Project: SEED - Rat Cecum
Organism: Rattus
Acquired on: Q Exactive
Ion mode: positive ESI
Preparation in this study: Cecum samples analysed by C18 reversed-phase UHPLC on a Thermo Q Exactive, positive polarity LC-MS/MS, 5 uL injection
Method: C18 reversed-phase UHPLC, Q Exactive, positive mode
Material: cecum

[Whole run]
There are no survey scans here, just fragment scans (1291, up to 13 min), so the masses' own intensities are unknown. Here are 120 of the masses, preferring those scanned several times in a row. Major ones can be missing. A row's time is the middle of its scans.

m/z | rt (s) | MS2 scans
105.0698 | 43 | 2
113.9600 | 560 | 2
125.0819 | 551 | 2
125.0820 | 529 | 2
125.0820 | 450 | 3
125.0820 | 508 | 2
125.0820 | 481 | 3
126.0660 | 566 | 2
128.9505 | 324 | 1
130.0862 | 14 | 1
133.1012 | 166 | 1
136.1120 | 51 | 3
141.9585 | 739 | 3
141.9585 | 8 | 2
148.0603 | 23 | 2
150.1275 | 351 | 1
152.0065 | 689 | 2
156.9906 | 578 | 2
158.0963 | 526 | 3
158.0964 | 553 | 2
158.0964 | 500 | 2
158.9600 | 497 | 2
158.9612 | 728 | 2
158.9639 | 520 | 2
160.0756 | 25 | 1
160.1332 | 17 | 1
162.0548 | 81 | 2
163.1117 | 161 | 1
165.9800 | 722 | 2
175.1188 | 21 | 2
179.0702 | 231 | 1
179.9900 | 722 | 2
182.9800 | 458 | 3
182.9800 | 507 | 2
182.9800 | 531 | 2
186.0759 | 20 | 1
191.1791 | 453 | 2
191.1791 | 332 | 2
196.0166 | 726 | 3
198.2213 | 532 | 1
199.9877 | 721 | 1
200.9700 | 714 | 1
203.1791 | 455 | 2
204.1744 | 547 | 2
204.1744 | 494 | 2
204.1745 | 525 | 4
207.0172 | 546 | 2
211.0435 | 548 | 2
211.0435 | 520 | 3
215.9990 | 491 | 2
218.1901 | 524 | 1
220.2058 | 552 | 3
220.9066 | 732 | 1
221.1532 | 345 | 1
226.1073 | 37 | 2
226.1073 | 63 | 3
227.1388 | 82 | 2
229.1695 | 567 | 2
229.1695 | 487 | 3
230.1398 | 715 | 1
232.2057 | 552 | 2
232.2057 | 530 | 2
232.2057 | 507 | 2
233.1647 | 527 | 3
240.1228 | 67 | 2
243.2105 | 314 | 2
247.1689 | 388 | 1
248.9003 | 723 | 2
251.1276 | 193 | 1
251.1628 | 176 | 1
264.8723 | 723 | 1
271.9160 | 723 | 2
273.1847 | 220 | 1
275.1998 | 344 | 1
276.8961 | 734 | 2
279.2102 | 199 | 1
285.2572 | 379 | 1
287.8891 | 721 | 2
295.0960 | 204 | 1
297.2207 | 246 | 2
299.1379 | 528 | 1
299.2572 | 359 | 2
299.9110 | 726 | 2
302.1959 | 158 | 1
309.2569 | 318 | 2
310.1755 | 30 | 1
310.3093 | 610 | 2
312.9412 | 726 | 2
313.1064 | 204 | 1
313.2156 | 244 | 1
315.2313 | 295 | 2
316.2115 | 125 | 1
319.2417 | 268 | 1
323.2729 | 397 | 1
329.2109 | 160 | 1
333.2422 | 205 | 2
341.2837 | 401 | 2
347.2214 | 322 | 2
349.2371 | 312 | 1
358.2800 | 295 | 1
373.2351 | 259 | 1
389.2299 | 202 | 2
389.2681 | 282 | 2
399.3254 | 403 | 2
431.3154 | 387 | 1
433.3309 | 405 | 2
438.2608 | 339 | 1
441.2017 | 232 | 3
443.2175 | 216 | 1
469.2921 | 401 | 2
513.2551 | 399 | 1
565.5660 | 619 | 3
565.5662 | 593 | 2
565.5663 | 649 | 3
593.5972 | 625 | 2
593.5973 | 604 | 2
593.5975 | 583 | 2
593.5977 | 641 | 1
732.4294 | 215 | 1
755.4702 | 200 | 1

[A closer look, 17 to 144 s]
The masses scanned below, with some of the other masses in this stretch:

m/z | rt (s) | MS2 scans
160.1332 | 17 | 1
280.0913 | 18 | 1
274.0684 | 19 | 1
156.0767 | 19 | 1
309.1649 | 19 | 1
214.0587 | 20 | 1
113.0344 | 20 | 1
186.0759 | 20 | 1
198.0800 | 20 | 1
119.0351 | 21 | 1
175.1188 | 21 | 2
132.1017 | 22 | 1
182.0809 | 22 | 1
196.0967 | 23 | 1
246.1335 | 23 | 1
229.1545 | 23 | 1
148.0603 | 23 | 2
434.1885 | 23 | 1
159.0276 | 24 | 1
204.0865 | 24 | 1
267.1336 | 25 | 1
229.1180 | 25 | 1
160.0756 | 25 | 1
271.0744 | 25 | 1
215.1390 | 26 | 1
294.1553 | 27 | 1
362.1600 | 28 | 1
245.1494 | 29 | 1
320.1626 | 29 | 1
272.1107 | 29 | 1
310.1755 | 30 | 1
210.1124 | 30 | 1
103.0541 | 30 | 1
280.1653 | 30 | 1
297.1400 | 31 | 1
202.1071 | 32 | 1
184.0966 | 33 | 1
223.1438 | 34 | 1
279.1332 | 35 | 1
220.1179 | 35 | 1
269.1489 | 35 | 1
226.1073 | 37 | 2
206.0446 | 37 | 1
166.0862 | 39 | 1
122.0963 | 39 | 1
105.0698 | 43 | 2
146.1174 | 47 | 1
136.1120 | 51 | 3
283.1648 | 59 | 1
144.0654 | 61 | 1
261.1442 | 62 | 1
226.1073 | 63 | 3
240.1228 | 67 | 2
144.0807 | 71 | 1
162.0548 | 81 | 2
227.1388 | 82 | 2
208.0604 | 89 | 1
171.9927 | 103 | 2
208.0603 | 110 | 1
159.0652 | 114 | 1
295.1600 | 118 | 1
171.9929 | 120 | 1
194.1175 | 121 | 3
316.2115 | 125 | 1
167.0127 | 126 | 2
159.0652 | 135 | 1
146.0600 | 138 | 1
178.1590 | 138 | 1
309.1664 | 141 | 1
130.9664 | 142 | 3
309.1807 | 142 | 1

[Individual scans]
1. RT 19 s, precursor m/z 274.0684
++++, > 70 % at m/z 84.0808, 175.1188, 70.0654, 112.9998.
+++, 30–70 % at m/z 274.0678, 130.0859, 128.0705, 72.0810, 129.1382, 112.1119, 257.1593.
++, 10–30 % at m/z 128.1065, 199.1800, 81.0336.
Tentatively Methyl 2-acetamido-2-deoxy-glucopyranoside, COC1OC(CO)C(O)C(O)C1NC(C)=O or a related isomer (C9H17NO6, [M+K]+). Another ion of the same compound would help confirm this. Estimated probability 0.54.
Peaks: 70.0654 C4H8N+ | 72.0810 C4H10N+ | 81.0336 C5H5O+ | 84.0808 C5H10N+ (loss of C4H7KO6) | 112.1119 C7H14N+ (loss of C2H3KO6) | 112.9998 C3H6KO2+ (loss of C6H11NO4) | 128.0705 C6H10NO2+ (loss of C3H7KO4) | 128.1065 C7H14NO+ (loss of C2H3KO5) | 130.0859 C6H12NO2+ (loss of C3H5KO4) | 274.0678 precursor

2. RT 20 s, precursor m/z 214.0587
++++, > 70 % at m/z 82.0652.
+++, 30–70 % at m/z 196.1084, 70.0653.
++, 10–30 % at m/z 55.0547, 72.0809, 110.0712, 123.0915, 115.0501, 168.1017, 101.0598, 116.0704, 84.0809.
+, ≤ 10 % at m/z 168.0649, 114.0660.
Ion formula probably C6H13KN3O3+. Estimated probability 0.79.
Peaks: 55.0547 C4H7+ (loss of C2H6KN3O3) | 70.0653 C4H8N+ (loss of C2H5KN2O3) | 72.0809 C4H10N+ (loss of C2H3KN2O3) | 82.0652 C5H8N+ (loss of CH5KN2O3) | 84.0809 C5H10N+ (loss of CH3KN2O3) | 101.0598 C5H9O2+ (loss of CH4KN3O) | 110.0712 C5H8N3+ | 114.0660 C4H8N3O+ (loss of C2H5KO2) | 115.0501 C4H7N2O2+ (loss of C2H6KNO) | 116.0704 C5H10NO2+ (loss of CH3KN2O)
Possible structures for C6H13N3O3 [M+K]+ (probability): 19% Citrulline, NC(=O)NCCCC(N)C(=O)O | 81% other

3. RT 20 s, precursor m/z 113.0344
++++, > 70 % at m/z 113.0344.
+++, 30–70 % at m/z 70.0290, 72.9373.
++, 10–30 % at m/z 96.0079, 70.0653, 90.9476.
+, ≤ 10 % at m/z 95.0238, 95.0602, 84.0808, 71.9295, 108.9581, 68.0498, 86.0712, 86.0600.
[M+H]+ of C4H4N2O2, probably Uracil, O=c1cc[nH]c(=O)[nH]1.

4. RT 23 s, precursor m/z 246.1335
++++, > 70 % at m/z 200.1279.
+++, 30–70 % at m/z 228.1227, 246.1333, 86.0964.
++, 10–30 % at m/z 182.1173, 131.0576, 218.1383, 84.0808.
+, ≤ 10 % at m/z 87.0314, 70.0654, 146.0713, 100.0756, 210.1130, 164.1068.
Ion formula C11H20NO5+; adduct and structure open. Estimated probability 1.00. Likely class: Carboxylic acids and derivatives.
Peaks: 70.0654 C4H8N+ (loss of C7H12O5) | 84.0808 C5H10N+ (loss of C6H10O5) | 86.0964 C5H12N+ (loss of C6H8O5) | 100.0756 C5H10NO+ (loss of C6H10O4) | 164.1068 C10H14NO+ | 182.1173 C10H16NO2+ (loss of CH2O2 + H2O) | 200.1279 C10H18NO3+ (loss of CH2O2) | 210.1130 C11H16NO3+ (loss of 2 H2O) | 218.1383 C10H20NO4+ (loss of CO) | 228.1227 C11H18NO4+ (loss of H2O) | 246.1333 precursor

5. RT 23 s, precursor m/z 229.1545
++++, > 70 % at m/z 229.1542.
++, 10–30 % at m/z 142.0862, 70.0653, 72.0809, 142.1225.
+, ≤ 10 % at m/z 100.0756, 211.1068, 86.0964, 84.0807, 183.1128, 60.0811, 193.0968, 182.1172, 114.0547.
Ion formula C11H21N2O3+; adduct and structure open. Estimated probability 1.00.
Peaks: 60.0811 C3H10N+ (loss of C8H11NO3) | 70.0653 C4H8N+ (loss of C7H13NO3) | 72.0809 C4H10N+ (loss of C7H11NO3) | 84.0807 C5H10N+ (loss of C6H11NO3) | 86.0964 C5H12N+ (loss of C6H9NO3) | 100.0756 C5H10NO+ (loss of C6H11NO2) | 114.0547 C5H8NO2+ (loss of C6H13NO) | 142.0862 C7H12NO2+ (loss of C4H9NO) | 142.1225 C8H16NO+ (loss of C3H5NO2) | 182.1172 C10H16NO2+ (loss of CH5NO) | 183.1128 C9H15N2O2+ (loss of C2H6O) | 229.1542 precursor

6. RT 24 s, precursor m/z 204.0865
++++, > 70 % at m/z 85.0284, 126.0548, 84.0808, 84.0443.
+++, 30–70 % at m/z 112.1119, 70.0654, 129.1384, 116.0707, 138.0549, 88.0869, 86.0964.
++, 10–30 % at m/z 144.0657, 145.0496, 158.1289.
Ion formula C8H14NO5+; adduct and structure open. Estimated probability 0.99.
Peaks: 70.0654 C4H8N+ (loss of C4H6O5) | 84.0443 C4H6NO+ (loss of C4H8O4) | 84.0808 C5H10N+ (loss of C3H4O5) | 85.0284 C4H5O2+ (loss of C4H9NO3) | 86.0964 C5H12N+ (loss of C3H2O5) | 116.0707 C5H10NO2+ (loss of C3H4O3) | 126.0548 C6H8NO2+ (loss of C2H6O3) | 138.0549 C7H8NO2+ | 144.0657 C6H10NO3+ (loss of C2H4O2) | 145.0496 C6H9O4+ (loss of C2H5NO)

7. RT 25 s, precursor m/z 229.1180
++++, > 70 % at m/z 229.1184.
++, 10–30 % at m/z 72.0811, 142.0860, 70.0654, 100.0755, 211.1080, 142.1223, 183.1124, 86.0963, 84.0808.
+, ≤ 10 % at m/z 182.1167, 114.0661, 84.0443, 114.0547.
Ion formula C10H17N2O4+; adduct and structure open. Estimated probability 0.99.
Peaks: 70.0654 C4H8N+ (loss of C6H9NO4) | 72.0811 C4H10N+ (loss of C6H7NO4) | 84.0443 C4H6NO+ (loss of C6H11NO3) | 84.0808 C5H10N+ (loss of C5H7NO4) | 86.0963 C5H12N+ (loss of C5H5NO4) | 100.0755 C5H10NO+ (loss of C5H7NO3) | 114.0547 C5H8NO2+ (loss of C5H9NO2) | 142.0860 C7H12NO2+ (loss of C3H5NO2) | 142.1223 C8H16NO+ (loss of C2HNO3) | 183.1124 C9H15N2O2+ (loss of CH2O2) | 211.1080 C10H15N2O3+ (loss of H2O) | 229.1184 precursor

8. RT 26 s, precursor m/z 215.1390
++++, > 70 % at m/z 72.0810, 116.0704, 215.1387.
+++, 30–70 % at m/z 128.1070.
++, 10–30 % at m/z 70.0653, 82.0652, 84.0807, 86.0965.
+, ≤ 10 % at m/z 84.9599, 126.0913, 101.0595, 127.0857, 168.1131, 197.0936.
Level 3: related to the [M+H]+ ion of H-thr-pro-oh, CC(O)C(N)C(=O)N1CCCC1C(=O)O, with +CH2 -O (-1.9793 Da). Likely C10H18N2O3, observed as [M+H]+. Treat the relationship as a lead only.
Peaks: 70.0653 C4H8N+ (loss of C6H11NO3) | 72.0810 C4H10N+ (loss of C6H9NO3) | 82.0652 C5H8N+ (loss of C5H11NO3) | 84.0807 C5H10N+ (loss of C5H9NO3) | 86.0965 C5H12N+ (loss of C5H7NO3) | 116.0704 C5H10NO2+ (loss of C5H9NO) | 126.0913 C7H12NO+ (loss of C3H7NO2) | 127.0857 C6H11N2O+ (loss of C4H8O2) | 128.1070 C7H14NO+ (loss of C3H5NO2) | 215.1387 precursor

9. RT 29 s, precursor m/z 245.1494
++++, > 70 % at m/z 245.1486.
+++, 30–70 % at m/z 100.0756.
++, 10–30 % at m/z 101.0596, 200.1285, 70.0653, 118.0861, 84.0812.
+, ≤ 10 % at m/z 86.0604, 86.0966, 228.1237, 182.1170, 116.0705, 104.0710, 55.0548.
Ion formula C11H21N2O4+; adduct and structure open. Estimated probability 1.00. Likely class: Carboxylic acids and derivatives.
Peaks: 55.0548 C4H7+ (loss of C7H14N2O4) | 70.0653 C4H8N+ (loss of C7H13NO4) | 84.0812 C5H10N+ (loss of C6H11NO4) | 86.0604 C4H8NO+ (loss of C7H13NO3) | 86.0966 C5H12N+ (loss of C6H9NO4) | 100.0756 C5H10NO+ (loss of C6H11NO3) | 101.0596 C5H9O2+ (loss of C6H12N2O2) | 104.0710 C4H10NO2+ (loss of C7H11NO2) | 116.0705 C5H10NO2+ (loss of C6H11NO2) | 118.0861 C5H12NO2+ (loss of C6H9NO2) | 182.1170 C10H16NO2+ (loss of CH5NO2) | 200.1285 C10H18NO3+ (loss of CH3NO) | 228.1237 C11H18NO4+ (loss of NH3) | 245.1486 precursor

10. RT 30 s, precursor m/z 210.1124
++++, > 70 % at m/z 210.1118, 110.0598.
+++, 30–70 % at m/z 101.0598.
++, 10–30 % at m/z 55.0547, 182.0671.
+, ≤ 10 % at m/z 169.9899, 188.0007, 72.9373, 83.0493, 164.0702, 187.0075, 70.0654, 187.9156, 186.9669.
Ion formula C11H16NO3+; adduct and structure open. Estimated probability 0.99.
Peaks: 55.0547 C4H7+ (loss of C7H9NO3) | 70.0654 C4H8N+ (loss of C7H8O3) | 83.0493 C5H7O+ (loss of C6H9NO2) | 101.0598 C5H9O2+ (loss of C6H7NO) | 110.0598 C6H8NO+ (loss of C5H8O2) | 164.0702 C9H10NO2+ (loss of C2H6O) | 210.1118 precursor
Possible structures for C11H15NO3 [M+H]+ (probability): 6% 5-(4-methyl-2-oxo-1-pyridinyl)pentanoic acid, Cc1ccn(CCCCC(=O)O)c(=O)c1 | 4% 5-(3-methyl-2-oxo-1-pyridinyl)pentanoic acid, Cc1cccn(CCCCC(=O)O)c1=O | 90% other

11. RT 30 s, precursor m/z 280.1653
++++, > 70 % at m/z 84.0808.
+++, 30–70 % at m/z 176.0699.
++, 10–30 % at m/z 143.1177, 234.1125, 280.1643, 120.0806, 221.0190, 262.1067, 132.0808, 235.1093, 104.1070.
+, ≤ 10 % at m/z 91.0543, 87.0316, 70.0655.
Ion formula C14H22N3O3+; adduct and structure open. Estimated probability 0.98.
Peaks: 70.0655 C4H8N+ | 84.0808 C5H10N+ (loss of C9H12N2O3) | 91.0543 C7H7+ (loss of C7H15N3O3) | 104.1070 C5H14NO+ (loss of C9H8N2O2) | 120.0806 C8H10N+ (loss of C6H12N2O3) | 132.0808 C9H10N+ (loss of C5H12N2O3) | 143.1177 C7H15N2O+ (loss of C7H7NO2) | 176.0699 C10H10NO2+ (loss of C4H12N2O) | 234.1125 C13H16NO3+ (loss of CH6N2) | 280.1643 precursor

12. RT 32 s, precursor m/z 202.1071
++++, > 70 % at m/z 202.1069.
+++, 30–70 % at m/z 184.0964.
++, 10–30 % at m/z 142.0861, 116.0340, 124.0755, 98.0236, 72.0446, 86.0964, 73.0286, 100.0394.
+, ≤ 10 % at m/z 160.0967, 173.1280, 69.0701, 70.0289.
Ion formula C9H16NO4+; adduct and structure open. Estimated probability 1.00. Likely class: Organooxygen compounds.
Peaks: 69.0701 C5H9+ (loss of C4H7NO4) | 70.0289 C3H4NO+ (loss of C6H12O3) | 72.0446 C3H6NO+ (loss of C6H10O3) | 73.0286 C3H5O2+ (loss of C6H11NO2) | 86.0964 C5H12N+ (loss of C4H4O4) | 98.0236 C4H4NO2+ (loss of C5H12O2) | 100.0394 C4H6NO2+ (loss of C5H10O2) | 116.0340 C4H6NO3+ (loss of C5H10O) | 124.0755 C7H10NO+ (loss of C2H6O3) | 142.0861 C7H12NO2+ (loss of C2H4O2) | 160.0967 C7H14NO3+ (loss of C2H2O) | 184.0964 C9H14NO3+ (loss of H2O) | 202.1069 precursor

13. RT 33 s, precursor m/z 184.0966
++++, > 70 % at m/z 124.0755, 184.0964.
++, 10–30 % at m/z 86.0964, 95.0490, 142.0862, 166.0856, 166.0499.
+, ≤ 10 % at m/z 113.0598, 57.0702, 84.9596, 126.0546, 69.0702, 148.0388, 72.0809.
Ion formula C9H14NO3+; adduct and structure open. Estimated probability 1.00.
Peaks: 57.0702 C4H9+ (loss of C5H5NO3) | 86.0964 C5H12N+ (loss of C4H2O3) | 95.0490 C6H7O+ (loss of C3H7NO2) | 113.0598 C6H9O2+ (loss of C3H5NO) | 124.0755 C7H10NO+ (loss of C2H4O2) | 142.0862 C7H12NO2+ (loss of C2H2O) | 166.0856 C9H12NO2+ (loss of H2O) | 184.0964 precursor

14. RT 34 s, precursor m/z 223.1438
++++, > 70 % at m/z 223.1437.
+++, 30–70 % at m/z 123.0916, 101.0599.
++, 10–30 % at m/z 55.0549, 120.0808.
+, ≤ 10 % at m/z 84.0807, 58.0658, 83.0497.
Ion formula probably C12H19N2O2+. Estimated probability 0.84.
Peaks: 55.0549 C4H7+ (loss of C8H12N2O2) | 58.0658 C3H8N+ (loss of C9H11NO2) | 83.0497 C5H7O+ (loss of C7H12N2O) | 84.0807 C5H10N+ (loss of C7H9NO2) | 101.0599 C5H9O2+ (loss of C7H10N2) | 120.0808 C8H10N+ (loss of C4H9NO2) | 123.0916 C7H11N2+ (loss of C5H8O2) | 223.1437 precursor

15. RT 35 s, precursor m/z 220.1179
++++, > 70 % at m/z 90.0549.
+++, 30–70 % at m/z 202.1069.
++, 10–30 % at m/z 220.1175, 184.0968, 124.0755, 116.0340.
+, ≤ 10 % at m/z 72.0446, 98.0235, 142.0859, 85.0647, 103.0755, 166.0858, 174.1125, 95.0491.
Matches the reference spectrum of pantothenic acid. Formula C9H17NO5, ion [M+H]+, structure CC(C)(CO)C(O)C(=O)NCCC(=O)O.
Peaks: 72.0446 C3H6NO+ (loss of C6H12O4) | 85.0647 C5H9O+ (loss of C4H9NO4) | 90.0549 C3H8NO2+ (loss of C6H10O3) | 95.0491 C6H7O+ | 98.0235 C4H4NO2+ | 103.0755 C5H11O2+ (loss of C4H7NO3) | 116.0340 C4H6NO3+ (loss of C5H12O2) | 124.0755 C7H10NO+ | 142.0859 C7H12NO2+ (loss of C2H6O3) | 166.0858 C9H12NO2+ (loss of 3 H2O) | 174.1125 C8H16NO3+ (loss of CH2O2) | 184.0968 C9H14NO3+ (loss of 2 H2O) | 202.1069 C9H16NO4+ (loss of H2O) | 220.1175 precursor

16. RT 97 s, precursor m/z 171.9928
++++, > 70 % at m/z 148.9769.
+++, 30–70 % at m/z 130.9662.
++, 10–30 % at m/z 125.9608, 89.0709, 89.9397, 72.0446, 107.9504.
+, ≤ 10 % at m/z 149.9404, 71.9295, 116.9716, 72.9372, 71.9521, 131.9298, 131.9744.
Likely inorganic or metal-containing ion. Estimated probability 0.80.

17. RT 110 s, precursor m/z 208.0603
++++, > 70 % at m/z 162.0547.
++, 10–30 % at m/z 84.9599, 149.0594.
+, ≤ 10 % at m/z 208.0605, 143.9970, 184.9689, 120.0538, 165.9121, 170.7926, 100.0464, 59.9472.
Ion C10H10NO4+, likely [M+H]+ of C10H9NO4; structure open. Estimated probability 0.89.
Peaks: 149.0594 C9H9O2+ (loss of CHNO2) | 162.0547 C9H8NO2+ (loss of CH2O2) | 208.0605 precursor

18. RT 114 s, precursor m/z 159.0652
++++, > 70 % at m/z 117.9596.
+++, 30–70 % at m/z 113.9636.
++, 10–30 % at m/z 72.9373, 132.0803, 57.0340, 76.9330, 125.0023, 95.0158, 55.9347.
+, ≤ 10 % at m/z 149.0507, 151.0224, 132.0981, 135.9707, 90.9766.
Ion formula probably C7H11O4+. This scan alone may not settle the call. Some main peaks are unassigned, so the spectrum may be mixed.

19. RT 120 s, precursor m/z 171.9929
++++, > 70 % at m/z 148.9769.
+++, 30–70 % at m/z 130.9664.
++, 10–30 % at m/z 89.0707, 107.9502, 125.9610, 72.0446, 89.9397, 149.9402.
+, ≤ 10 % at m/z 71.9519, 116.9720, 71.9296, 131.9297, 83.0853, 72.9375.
Likely inorganic or metal-containing ion. Estimated probability 0.80.

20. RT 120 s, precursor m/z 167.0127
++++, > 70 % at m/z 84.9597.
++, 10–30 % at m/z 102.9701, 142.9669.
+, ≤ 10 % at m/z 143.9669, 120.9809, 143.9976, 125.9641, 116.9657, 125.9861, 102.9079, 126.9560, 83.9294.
Likely inorganic or metal-containing ion. Estimated probability 0.80.

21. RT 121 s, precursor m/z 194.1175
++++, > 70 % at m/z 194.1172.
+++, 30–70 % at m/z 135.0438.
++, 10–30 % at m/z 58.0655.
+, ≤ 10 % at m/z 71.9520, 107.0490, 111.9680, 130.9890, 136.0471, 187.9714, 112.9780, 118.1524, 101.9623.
Tentatively (4-carboxyphenyl)methyl-trimethylazanium, C[N+](C)(C)Cc1ccc(C(=O)O)cc1 (C11H16NO2, [M]+). Estimated probability 0.58.
Peaks: 58.0655 C3H8N+ (loss of C8H8O2) | 135.0438 C8H7O2+ (loss of C3H9N) | 194.1172 precursor
Possible structures for C11H16NO2 [M]+ (probability): 58% (4-carboxyphenyl)methyl-trimethylazanium, C[N+](C)(C)Cc1ccc(C(=O)O)cc1 | 6% (3-carboxyphenyl)methyl-trimethylazanium, C[N+](C)(C)Cc1cccc(C(=O)O)c1 | 36% other

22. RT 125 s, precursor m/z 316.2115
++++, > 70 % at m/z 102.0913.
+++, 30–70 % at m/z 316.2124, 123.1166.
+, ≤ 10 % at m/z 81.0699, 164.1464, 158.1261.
Ion C16H30NO5+, likely [M+H]+ of C16H29NO5; structure open. This scan alone may not settle the call. Estimated probability 0.82.
Peaks: 81.0699 C6H9+ | 102.0913 C5H12NO+ | 123.1166 C9H15+ (loss of C7H15NO5) | 316.2124 precursor

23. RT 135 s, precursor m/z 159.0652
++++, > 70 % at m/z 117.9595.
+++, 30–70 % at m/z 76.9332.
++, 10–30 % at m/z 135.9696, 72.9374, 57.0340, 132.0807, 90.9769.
Likely inorganic or metal-containing ion. Estimated probability 0.80.

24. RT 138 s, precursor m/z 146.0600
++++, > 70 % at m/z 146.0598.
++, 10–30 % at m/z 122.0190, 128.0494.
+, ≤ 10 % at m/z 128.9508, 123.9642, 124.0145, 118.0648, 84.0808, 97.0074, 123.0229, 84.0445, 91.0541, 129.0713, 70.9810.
Ion formula C9H8NO+; adduct and structure open.

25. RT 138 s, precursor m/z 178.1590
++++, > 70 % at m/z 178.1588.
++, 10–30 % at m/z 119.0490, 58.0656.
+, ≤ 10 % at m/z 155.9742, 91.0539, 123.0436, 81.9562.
Ion formula probably C12H20N+.

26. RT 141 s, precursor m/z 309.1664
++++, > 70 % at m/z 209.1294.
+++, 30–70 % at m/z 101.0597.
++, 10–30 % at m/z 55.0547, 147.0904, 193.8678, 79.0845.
Fragments with one fitting formula: 101.0597 C5H9O2+, 55.0547 C4H7+.

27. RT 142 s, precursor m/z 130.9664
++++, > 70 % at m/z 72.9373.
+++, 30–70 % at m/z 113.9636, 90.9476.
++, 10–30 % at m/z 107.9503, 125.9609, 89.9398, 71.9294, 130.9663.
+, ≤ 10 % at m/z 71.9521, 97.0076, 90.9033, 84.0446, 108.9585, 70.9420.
Likely inorganic or metal-containing ion. Estimated probability 0.80.

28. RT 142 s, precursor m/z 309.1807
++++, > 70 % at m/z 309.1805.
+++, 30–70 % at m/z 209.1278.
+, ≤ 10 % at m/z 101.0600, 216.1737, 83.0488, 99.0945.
Ion C16H25N2O4+, likely [M+H]+ of C16H24N2O4; structure open. This scan alone may not settle the call. Estimated probability 0.77.
Peaks: 83.0488 C5H7O+ | 101.0600 C5H9O2+ | 209.1278 C11H17N2O2+ (loss of C5H8O2) | 216.1737 C15H22N+ (loss of CH3NO4) | 309.1805 precursor

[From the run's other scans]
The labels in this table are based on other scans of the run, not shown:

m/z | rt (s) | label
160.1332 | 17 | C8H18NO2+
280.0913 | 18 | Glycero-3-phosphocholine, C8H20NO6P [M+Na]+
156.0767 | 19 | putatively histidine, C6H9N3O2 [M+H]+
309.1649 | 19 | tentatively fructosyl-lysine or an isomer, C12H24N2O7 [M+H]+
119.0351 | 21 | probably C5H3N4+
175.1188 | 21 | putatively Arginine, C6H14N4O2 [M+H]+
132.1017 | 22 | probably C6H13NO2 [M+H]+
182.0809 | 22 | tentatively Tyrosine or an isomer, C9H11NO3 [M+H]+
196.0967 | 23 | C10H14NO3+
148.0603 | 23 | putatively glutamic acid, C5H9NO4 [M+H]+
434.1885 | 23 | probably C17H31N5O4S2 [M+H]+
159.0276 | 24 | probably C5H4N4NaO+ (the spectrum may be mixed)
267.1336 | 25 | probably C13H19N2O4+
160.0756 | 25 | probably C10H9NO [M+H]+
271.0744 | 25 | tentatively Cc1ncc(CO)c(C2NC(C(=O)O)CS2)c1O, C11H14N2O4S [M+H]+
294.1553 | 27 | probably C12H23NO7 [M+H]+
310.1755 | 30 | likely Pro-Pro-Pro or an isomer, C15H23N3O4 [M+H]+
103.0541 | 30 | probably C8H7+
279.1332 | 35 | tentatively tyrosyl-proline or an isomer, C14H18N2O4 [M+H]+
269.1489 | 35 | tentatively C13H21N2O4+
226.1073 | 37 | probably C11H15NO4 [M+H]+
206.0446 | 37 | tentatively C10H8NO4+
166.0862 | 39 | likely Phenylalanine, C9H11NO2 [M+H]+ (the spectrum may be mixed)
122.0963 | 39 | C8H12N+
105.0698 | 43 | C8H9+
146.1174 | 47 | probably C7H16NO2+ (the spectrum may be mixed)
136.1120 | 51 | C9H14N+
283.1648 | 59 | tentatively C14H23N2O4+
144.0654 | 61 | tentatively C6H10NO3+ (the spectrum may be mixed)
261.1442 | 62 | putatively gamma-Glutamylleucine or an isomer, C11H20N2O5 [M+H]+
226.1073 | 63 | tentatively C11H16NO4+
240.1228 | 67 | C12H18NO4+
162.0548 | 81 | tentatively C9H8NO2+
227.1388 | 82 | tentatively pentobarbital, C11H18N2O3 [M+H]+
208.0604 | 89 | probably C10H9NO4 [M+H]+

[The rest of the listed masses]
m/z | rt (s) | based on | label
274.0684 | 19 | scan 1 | tentatively Methyl 2-acetamido-2-deoxy-glucopyranoside or an isomer, C9H17NO6 [M+K]+
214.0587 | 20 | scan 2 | tentatively C6H13KN3O3+
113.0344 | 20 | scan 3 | likely Uracil, C4H4N2O2 [M+H]+
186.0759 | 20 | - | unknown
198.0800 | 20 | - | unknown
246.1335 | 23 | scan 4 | C11H20NO5+
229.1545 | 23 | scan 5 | C11H21N2O3+
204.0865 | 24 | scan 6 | C8H14NO5+
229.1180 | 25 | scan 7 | C10H17N2O4+
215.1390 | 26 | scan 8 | probably C10H18N2O3 [M+H]+
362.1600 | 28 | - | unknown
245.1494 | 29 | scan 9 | C11H21N2O4+
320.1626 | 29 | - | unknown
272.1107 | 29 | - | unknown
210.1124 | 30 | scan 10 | C11H16NO3+
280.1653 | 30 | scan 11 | C14H22N3O3+
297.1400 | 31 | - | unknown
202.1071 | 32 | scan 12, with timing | probably [M+H-H2O]+ of the molecule that gives 220.1179 (putatively pantothenic acid)
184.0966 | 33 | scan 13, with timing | probably [M+H-2H2O]+ of the molecule that gives 220.1179 (putatively pantothenic acid)
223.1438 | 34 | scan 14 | tentatively C12H19N2O2+
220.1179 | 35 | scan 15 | putatively pantothenic acid, C9H17NO5 [M+H]+
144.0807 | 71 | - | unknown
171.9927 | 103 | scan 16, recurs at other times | probably an inorganic or metal-containing ion (perhaps background, or a peak's tail)
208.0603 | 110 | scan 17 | probably C10H9NO4 [M+H]+
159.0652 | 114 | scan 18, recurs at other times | tentatively C7H11O4+ (the spectrum may be mixed) (perhaps background, or a peak's tail)
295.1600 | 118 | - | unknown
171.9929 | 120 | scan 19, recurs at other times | probably an inorganic or metal-containing ion (perhaps background, or a peak's tail)
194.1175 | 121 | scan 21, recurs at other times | tentatively (4-carboxyphenyl)methyl-trimethylazanium, C11H16NO2 [M]+, usually a lab contaminant (perhaps background, or a peak's tail)
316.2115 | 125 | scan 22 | probably C16H29NO5 [M+H]+
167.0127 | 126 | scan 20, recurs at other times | probably an inorganic or metal-containing ion (perhaps background, or a peak's tail)
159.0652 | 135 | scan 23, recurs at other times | probably an inorganic or metal-containing ion (perhaps background, or a peak's tail)
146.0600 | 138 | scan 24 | probably C9H8NO+
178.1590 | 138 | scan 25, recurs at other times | tentatively C12H20N+ (perhaps background, or a peak's tail)
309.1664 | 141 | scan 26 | unknown
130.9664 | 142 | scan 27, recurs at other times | probably an inorganic or metal-containing ion (perhaps background, or a peak's tail)
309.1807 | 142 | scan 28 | probably C16H24N2O4 [M+H]+

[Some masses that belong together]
- At 35 s, 3 masses probably come from one molecule, putatively pantothenic acid (C9H17NO5): 220.1179 [M+H]+, 202.1071 [M+H-H2O]+ and 184.0966 [M+H-2H2O]+.